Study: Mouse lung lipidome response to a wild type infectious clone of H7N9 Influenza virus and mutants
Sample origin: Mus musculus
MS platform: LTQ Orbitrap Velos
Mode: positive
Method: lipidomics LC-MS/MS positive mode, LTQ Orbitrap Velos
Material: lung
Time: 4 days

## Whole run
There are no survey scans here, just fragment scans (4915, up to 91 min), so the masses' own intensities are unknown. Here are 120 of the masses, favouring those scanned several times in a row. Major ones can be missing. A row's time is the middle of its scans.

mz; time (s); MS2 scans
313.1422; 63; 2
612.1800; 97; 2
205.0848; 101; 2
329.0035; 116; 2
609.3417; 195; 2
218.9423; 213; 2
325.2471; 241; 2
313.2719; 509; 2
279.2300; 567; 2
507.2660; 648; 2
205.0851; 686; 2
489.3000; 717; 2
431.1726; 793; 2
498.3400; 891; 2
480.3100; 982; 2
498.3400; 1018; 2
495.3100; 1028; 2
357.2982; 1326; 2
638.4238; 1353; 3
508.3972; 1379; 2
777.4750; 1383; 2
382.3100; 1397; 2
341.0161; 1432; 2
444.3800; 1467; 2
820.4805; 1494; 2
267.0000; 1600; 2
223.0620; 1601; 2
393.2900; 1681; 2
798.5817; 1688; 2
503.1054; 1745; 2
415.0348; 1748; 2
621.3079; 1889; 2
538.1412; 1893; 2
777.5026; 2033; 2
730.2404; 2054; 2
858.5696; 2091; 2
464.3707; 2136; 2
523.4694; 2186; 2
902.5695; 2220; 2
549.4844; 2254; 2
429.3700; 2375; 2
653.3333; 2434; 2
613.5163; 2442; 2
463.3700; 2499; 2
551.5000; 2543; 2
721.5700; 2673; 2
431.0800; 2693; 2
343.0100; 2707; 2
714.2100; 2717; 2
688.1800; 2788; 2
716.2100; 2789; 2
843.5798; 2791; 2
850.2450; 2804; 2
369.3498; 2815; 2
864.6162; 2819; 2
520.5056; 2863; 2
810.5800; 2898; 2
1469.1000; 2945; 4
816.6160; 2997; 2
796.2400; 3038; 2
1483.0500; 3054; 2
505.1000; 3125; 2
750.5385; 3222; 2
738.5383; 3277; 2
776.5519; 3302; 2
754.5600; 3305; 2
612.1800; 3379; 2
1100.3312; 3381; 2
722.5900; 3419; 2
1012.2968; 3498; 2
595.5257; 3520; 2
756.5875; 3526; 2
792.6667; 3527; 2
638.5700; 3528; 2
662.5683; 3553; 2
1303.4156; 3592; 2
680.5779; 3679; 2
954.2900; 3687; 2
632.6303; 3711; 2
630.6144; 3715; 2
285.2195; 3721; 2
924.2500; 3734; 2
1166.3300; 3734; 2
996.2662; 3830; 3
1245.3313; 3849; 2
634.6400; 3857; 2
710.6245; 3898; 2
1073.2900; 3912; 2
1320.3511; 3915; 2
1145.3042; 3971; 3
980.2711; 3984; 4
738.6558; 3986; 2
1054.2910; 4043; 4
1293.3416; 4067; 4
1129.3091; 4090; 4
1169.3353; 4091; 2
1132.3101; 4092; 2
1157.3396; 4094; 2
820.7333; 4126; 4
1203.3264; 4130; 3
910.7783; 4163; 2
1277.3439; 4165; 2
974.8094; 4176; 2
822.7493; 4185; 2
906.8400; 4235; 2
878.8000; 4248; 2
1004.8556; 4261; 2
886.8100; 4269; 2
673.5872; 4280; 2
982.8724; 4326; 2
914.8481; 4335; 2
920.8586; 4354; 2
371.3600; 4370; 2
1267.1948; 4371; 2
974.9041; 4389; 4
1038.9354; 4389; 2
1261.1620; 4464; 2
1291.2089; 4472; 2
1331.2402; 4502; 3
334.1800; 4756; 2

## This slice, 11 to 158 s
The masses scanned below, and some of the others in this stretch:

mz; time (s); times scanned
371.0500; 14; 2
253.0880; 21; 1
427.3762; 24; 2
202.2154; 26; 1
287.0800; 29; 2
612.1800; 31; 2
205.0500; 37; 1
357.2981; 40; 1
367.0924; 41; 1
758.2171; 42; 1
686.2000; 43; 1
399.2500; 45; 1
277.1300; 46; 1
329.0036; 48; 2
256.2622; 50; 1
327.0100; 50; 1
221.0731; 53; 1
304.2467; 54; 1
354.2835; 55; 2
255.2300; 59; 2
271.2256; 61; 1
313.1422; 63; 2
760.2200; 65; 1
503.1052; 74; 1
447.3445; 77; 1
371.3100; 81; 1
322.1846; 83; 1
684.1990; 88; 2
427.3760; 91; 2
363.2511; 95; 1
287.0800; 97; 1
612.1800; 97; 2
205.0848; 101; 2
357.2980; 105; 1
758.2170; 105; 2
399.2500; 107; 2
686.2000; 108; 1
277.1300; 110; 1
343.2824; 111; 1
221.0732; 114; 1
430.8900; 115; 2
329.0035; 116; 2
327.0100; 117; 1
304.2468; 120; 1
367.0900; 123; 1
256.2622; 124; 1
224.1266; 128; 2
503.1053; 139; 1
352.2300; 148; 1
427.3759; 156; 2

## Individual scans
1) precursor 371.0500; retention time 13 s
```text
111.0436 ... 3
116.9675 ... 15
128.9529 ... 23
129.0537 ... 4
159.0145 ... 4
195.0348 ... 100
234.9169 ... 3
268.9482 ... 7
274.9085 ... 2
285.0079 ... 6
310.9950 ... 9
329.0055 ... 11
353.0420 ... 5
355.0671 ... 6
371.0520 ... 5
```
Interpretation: Reads as metal adduct ion. A better scan would help confirm this. Confidence 0.70.

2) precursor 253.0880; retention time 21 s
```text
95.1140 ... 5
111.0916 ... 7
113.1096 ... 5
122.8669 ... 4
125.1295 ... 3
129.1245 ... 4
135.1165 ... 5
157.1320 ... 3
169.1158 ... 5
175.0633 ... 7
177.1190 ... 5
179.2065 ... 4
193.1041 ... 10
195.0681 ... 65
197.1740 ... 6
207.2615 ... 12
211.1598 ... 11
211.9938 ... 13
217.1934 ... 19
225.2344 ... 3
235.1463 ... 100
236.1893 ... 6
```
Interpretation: By mass alone: 135.1165 C10H15+.

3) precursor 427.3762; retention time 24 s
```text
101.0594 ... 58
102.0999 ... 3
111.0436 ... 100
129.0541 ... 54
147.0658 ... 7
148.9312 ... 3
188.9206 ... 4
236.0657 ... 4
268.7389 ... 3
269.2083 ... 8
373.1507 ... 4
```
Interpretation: Likely formula C26H50O4 ([M+H]+, ion C26H51O4+). Confidence 0.99. Likely class: Fatty Acyls.
Assigned peaks:
- 101.0594 = C5H9O2+
- 111.0436 = C6H7O2+
- 129.0541 = C6H9O3+
Chance of each structure for C26H50O4 [M+H]+:
- bis(8-methylnonyl) hexanedioate, CC(C)CCCCCCCOC(=O)CCCCC(=O)OCCCCCCCC(C)C: 21%
- didecyl hexanedioate, CCCCCCCCCCOC(=O)CCCCC(=O)OCCCCCCCCCC: 8%
- bis(5-methyl-2-propan-2-ylhexyl) hexanedioate, CC(C)CCC(COC(=O)CCCCC(=O)OCC(CCC(C)C)C(C)C)C(C)C: 3%
- something else: 68%

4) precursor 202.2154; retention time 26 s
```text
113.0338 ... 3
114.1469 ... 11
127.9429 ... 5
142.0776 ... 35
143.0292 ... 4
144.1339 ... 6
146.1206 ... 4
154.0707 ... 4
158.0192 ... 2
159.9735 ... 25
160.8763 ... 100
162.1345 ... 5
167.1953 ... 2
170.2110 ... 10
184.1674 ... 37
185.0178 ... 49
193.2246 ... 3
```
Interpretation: Best ion formula, uncertain: C12H28NO+. Much of the strong signal is not assigned to this ion.

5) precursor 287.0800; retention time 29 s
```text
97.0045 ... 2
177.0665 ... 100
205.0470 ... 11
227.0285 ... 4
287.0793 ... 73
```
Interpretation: Ranked ion formulas (unconfirmed): C9H21O6P2+, score 0.11.

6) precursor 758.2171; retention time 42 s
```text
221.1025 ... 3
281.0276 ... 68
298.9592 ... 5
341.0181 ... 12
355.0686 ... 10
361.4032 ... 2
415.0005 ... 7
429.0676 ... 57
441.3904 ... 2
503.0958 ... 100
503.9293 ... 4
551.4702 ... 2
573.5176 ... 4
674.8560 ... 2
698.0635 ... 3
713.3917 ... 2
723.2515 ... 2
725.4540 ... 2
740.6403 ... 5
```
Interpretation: Reads as siloxane background ion. A better scan would help confirm this. Confidence 0.93.

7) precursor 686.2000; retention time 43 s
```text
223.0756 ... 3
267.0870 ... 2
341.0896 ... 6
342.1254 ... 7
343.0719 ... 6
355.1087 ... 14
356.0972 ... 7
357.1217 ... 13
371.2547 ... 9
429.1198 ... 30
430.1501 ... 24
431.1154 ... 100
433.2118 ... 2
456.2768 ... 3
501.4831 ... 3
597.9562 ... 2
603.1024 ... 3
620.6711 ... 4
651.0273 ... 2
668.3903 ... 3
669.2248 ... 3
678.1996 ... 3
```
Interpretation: Ranked ion formulas (unconfirmed): C31H37NNaO15+, score 0.12; C24H42NNaO18P+, score 0.10.

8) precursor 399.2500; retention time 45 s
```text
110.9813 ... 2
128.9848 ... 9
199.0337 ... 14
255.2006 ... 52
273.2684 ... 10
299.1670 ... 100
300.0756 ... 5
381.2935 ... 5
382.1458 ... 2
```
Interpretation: Best ion formula, uncertain: C18H40O7P+. A better scan would help confirm this. Much of the strong signal is not assigned to this ion.

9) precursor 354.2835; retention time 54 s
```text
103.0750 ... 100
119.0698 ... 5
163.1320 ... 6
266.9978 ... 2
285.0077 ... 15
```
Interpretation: Best ion formula, uncertain: C17H40NO6+. Confidence 0.68. Likely class: Organooxygen compounds.
Assigned peaks:
- 103.0750 = C5H11O2+
- 119.0698 = C5H11O3+
- 163.1320 = C8H19O3+ (C9H21NO3 lost)
Chance of each structure for C17H36O6 [M+NH4]+:
- CCCCOCCOCCOCOCCOCCOCCCC: 50%
- something else: 50%

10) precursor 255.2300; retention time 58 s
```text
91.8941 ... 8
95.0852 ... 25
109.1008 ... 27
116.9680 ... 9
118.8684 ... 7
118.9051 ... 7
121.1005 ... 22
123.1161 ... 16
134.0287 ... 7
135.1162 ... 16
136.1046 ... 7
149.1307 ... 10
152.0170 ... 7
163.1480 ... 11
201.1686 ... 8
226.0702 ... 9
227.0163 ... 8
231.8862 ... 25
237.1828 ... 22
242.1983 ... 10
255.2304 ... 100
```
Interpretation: Best ion formula, uncertain: C16H31O2+.

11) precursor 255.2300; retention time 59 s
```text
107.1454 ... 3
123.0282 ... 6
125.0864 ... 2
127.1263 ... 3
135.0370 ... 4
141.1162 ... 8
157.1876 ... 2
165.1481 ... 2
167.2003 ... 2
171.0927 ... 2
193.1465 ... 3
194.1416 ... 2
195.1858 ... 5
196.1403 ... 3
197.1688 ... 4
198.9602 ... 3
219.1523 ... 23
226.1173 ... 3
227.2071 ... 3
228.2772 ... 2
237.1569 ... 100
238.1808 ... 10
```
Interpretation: Best ion formula, uncertain: C16H31O2+. Much of the strong signal is not assigned to this ion.

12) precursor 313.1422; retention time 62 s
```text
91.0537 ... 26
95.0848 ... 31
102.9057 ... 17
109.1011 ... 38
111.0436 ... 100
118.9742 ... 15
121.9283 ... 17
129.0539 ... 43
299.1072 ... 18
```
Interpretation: Best ion formula, uncertain: C19H21O4+. Confidence 0.69.
Assigned peaks:
- 91.0537 = C7H7+
- 95.0848 = C7H11+
- 109.1011 = C8H13+
- 111.0436 = C6H7O2+
- 129.0539 = C6H9O3+ (C13H12O lost)
Chance of each structure for C19H20O4 [M+H]+:
- Benzyl butyl phthalate, CCCCOC(=O)c1ccccc1C(=O)OCc1ccccc1: 16%
- something else: 84%

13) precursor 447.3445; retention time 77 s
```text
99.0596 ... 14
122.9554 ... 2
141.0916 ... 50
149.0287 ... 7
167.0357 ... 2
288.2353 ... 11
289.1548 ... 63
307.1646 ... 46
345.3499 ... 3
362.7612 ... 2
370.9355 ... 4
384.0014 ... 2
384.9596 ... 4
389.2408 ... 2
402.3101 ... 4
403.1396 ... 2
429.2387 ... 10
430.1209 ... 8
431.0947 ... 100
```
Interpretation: Best ion formula, uncertain: C28H47O4+. Much of the strong signal is not assigned to this ion.

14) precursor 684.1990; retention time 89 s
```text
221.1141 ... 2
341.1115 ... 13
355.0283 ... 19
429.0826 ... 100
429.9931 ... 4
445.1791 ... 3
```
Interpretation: Reads as siloxane background ion. A better scan would help confirm this. Confidence 0.93.

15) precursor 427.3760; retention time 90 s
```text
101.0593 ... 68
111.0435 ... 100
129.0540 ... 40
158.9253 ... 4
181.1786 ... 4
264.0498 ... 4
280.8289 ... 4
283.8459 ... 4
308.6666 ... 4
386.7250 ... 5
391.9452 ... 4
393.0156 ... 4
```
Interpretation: Likely formula C26H50O4 ([M+H]+, ion C26H51O4+). Confidence 0.98. Likely class: Fatty Acyls.
Assigned peaks:
- 101.0593 = C5H9O2+
- 111.0435 = C6H7O2+
- 129.0540 = C6H9O3+
Chance of each structure for C26H50O4 [M+H]+:
- bis(8-methylnonyl) hexanedioate, CC(C)CCCCCCCOC(=O)CCCCC(=O)OCCCCCCCC(C)C: 21%
- didecyl hexanedioate, CCCCCCCCCCOC(=O)CCCCC(=O)OCCCCCCCCCC: 8%
- bis(5-methyl-2-propan-2-ylhexyl) hexanedioate, CC(C)CCC(COC(=O)CCCCC(=O)OCC(CCC(C)C)C(C)C)C(C)C: 3%
- something else: 68%

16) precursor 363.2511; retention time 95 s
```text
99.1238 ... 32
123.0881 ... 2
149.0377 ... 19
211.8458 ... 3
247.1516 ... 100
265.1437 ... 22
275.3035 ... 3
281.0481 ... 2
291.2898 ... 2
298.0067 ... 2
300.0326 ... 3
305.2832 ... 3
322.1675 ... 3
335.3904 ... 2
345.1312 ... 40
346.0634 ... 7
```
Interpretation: Best ion formula, uncertain: C22H35O4+. Much of the strong signal is not assigned to this ion.

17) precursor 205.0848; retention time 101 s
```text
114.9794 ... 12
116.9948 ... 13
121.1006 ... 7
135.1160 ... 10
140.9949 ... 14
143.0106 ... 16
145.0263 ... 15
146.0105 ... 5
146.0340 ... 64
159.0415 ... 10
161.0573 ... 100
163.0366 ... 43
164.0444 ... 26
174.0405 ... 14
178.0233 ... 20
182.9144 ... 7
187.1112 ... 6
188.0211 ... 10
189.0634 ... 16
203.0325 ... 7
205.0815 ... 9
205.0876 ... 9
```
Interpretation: Best ion formula, uncertain: C12H13O3+. The call may need more than this one scan.

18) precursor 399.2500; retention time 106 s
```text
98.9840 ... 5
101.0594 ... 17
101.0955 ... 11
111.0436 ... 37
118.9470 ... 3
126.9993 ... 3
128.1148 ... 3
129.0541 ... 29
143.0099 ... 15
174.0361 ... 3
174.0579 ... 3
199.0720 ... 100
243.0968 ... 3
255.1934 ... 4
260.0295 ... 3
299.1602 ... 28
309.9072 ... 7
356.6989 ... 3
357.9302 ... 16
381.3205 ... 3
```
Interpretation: Likely Tri(butoxyethyl)phosphate, CCCCOCCOP(=O)(OCCOCCCC)OCCOCCCC or a close isomer (C18H39O7P, [M+H]+). Confidence 0.86. Likely class: Organic phosphoric acids and derivatives.
Assigned peaks:
- 98.9840 = H4O4P+
- 101.0594 = C5H9O2+
- 101.0955 = C6H13O+
- 111.0436 = C6H7O2+
- 129.0541 = C6H9O3+
- 143.0099 = C2H8O5P+
- 199.0720 = C6H16O5P+
- 299.1602 = C12H28O6P+ (C6H12O lost)
Chance of each structure for C18H39O7P [M+H]+:
- Tri(butoxyethyl)phosphate, CCCCOCCOP(=O)(OCCOCCCC)OCCOCCCC: 43%
- something else: 57%

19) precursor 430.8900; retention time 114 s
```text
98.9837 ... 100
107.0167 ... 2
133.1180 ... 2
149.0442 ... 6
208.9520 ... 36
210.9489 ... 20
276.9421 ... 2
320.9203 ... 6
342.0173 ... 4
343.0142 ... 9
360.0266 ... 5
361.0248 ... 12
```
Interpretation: Reads as inorganic or metal-containing ion. Confidence 0.80.

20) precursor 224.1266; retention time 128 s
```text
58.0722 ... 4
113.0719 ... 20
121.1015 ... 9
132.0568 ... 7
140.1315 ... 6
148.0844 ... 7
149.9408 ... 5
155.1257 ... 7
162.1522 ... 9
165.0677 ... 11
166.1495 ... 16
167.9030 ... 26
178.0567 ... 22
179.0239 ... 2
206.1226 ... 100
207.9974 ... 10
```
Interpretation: Best ion formula, uncertain: C12H18NO3+. Much of the strong signal is not assigned to this ion.

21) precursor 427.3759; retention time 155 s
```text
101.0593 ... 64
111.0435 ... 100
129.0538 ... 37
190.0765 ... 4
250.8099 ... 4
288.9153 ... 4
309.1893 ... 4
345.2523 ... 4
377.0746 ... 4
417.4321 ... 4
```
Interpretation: Likely formula C26H50O4 ([M+H]+, ion C26H51O4+). Confidence 0.98. Likely class: Fatty Acyls.
Assigned peaks:
- 101.0593 = C5H9O2+
- 111.0435 = C6H7O2+
- 129.0538 = C6H9O3+
Chance of each structure for C26H50O4 [M+H]+:
- bis(8-methylnonyl) hexanedioate, CC(C)CCCCCCCOC(=O)CCCCC(=O)OCCCCCCCC(C)C: 21%
- didecyl hexanedioate, CCCCCCCCCCOC(=O)CCCCC(=O)OCCCCCCCCCC: 8%
- bis(5-methyl-2-propan-2-ylhexyl) hexanedioate, CC(C)CCC(COC(=O)CCCCC(=O)OCC(CCC(C)C)C(C)C)C(C)C: 3%
- something else: 68%

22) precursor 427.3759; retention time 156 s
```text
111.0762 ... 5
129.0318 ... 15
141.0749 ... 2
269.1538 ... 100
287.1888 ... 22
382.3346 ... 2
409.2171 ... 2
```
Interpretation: The ion is C26H51O4+. A better scan would help confirm this. Much of the strong signal is not assigned to this ion.

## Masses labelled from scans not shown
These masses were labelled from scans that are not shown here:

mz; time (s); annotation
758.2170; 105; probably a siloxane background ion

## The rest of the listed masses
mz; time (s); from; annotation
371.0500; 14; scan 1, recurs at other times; probably a metal adduct ion (perhaps background, or a peak's tail)
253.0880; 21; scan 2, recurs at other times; not assigned (perhaps background, or a peak's tail)
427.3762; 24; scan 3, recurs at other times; probably C26H50O4 [M+H]+ (perhaps background, or a peak's tail)
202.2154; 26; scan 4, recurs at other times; tentatively C12H28NO+ (the spectrum may be mixed) (perhaps background, or a peak's tail)
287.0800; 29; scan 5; not assigned
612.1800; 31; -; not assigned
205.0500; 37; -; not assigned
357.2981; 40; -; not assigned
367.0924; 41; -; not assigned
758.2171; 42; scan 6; probably a siloxane background ion
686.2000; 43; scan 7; not assigned
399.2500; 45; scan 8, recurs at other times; tentatively C18H40O7P+ (the spectrum may be mixed) (perhaps background, or a peak's tail)
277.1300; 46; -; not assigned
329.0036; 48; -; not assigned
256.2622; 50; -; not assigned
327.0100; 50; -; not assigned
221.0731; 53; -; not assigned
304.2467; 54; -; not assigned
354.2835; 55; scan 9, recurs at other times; tentatively C17H40NO6+ (perhaps background, or a peak's tail)
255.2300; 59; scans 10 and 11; tentatively C16H31O2+
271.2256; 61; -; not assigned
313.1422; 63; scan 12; tentatively C19H21O4+
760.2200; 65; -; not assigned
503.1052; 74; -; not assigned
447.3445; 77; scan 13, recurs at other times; tentatively C28H47O4+ (the spectrum may be mixed) (perhaps background, or a peak's tail)
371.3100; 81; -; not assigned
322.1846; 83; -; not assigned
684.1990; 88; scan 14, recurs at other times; probably a siloxane background ion (perhaps background, or a peak's tail)
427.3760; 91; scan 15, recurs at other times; probably C26H50O4 [M+H]+ (perhaps background, or a peak's tail)
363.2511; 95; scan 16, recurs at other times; tentatively C22H35O4+ (the spectrum may be mixed) (perhaps background, or a peak's tail)
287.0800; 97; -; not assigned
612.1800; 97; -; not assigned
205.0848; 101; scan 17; tentatively C12H13O3+
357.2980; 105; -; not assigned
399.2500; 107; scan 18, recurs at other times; likely Tri(butoxyethyl)phosphate or an isomer, C18H39O7P [M+H]+, usually a lab contaminant (perhaps background, or a peak's tail)
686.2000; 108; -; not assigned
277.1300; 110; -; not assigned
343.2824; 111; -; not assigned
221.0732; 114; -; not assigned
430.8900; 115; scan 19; probably an inorganic or metal-containing ion
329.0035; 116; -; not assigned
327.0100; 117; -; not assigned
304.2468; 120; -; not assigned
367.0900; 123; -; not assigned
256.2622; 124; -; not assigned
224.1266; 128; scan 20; tentatively C12H18NO3+ (the spectrum may be mixed)
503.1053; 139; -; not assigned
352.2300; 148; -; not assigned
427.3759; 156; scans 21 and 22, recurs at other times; probably C26H50O4 [M+H]+ (perhaps background, or a peak's tail)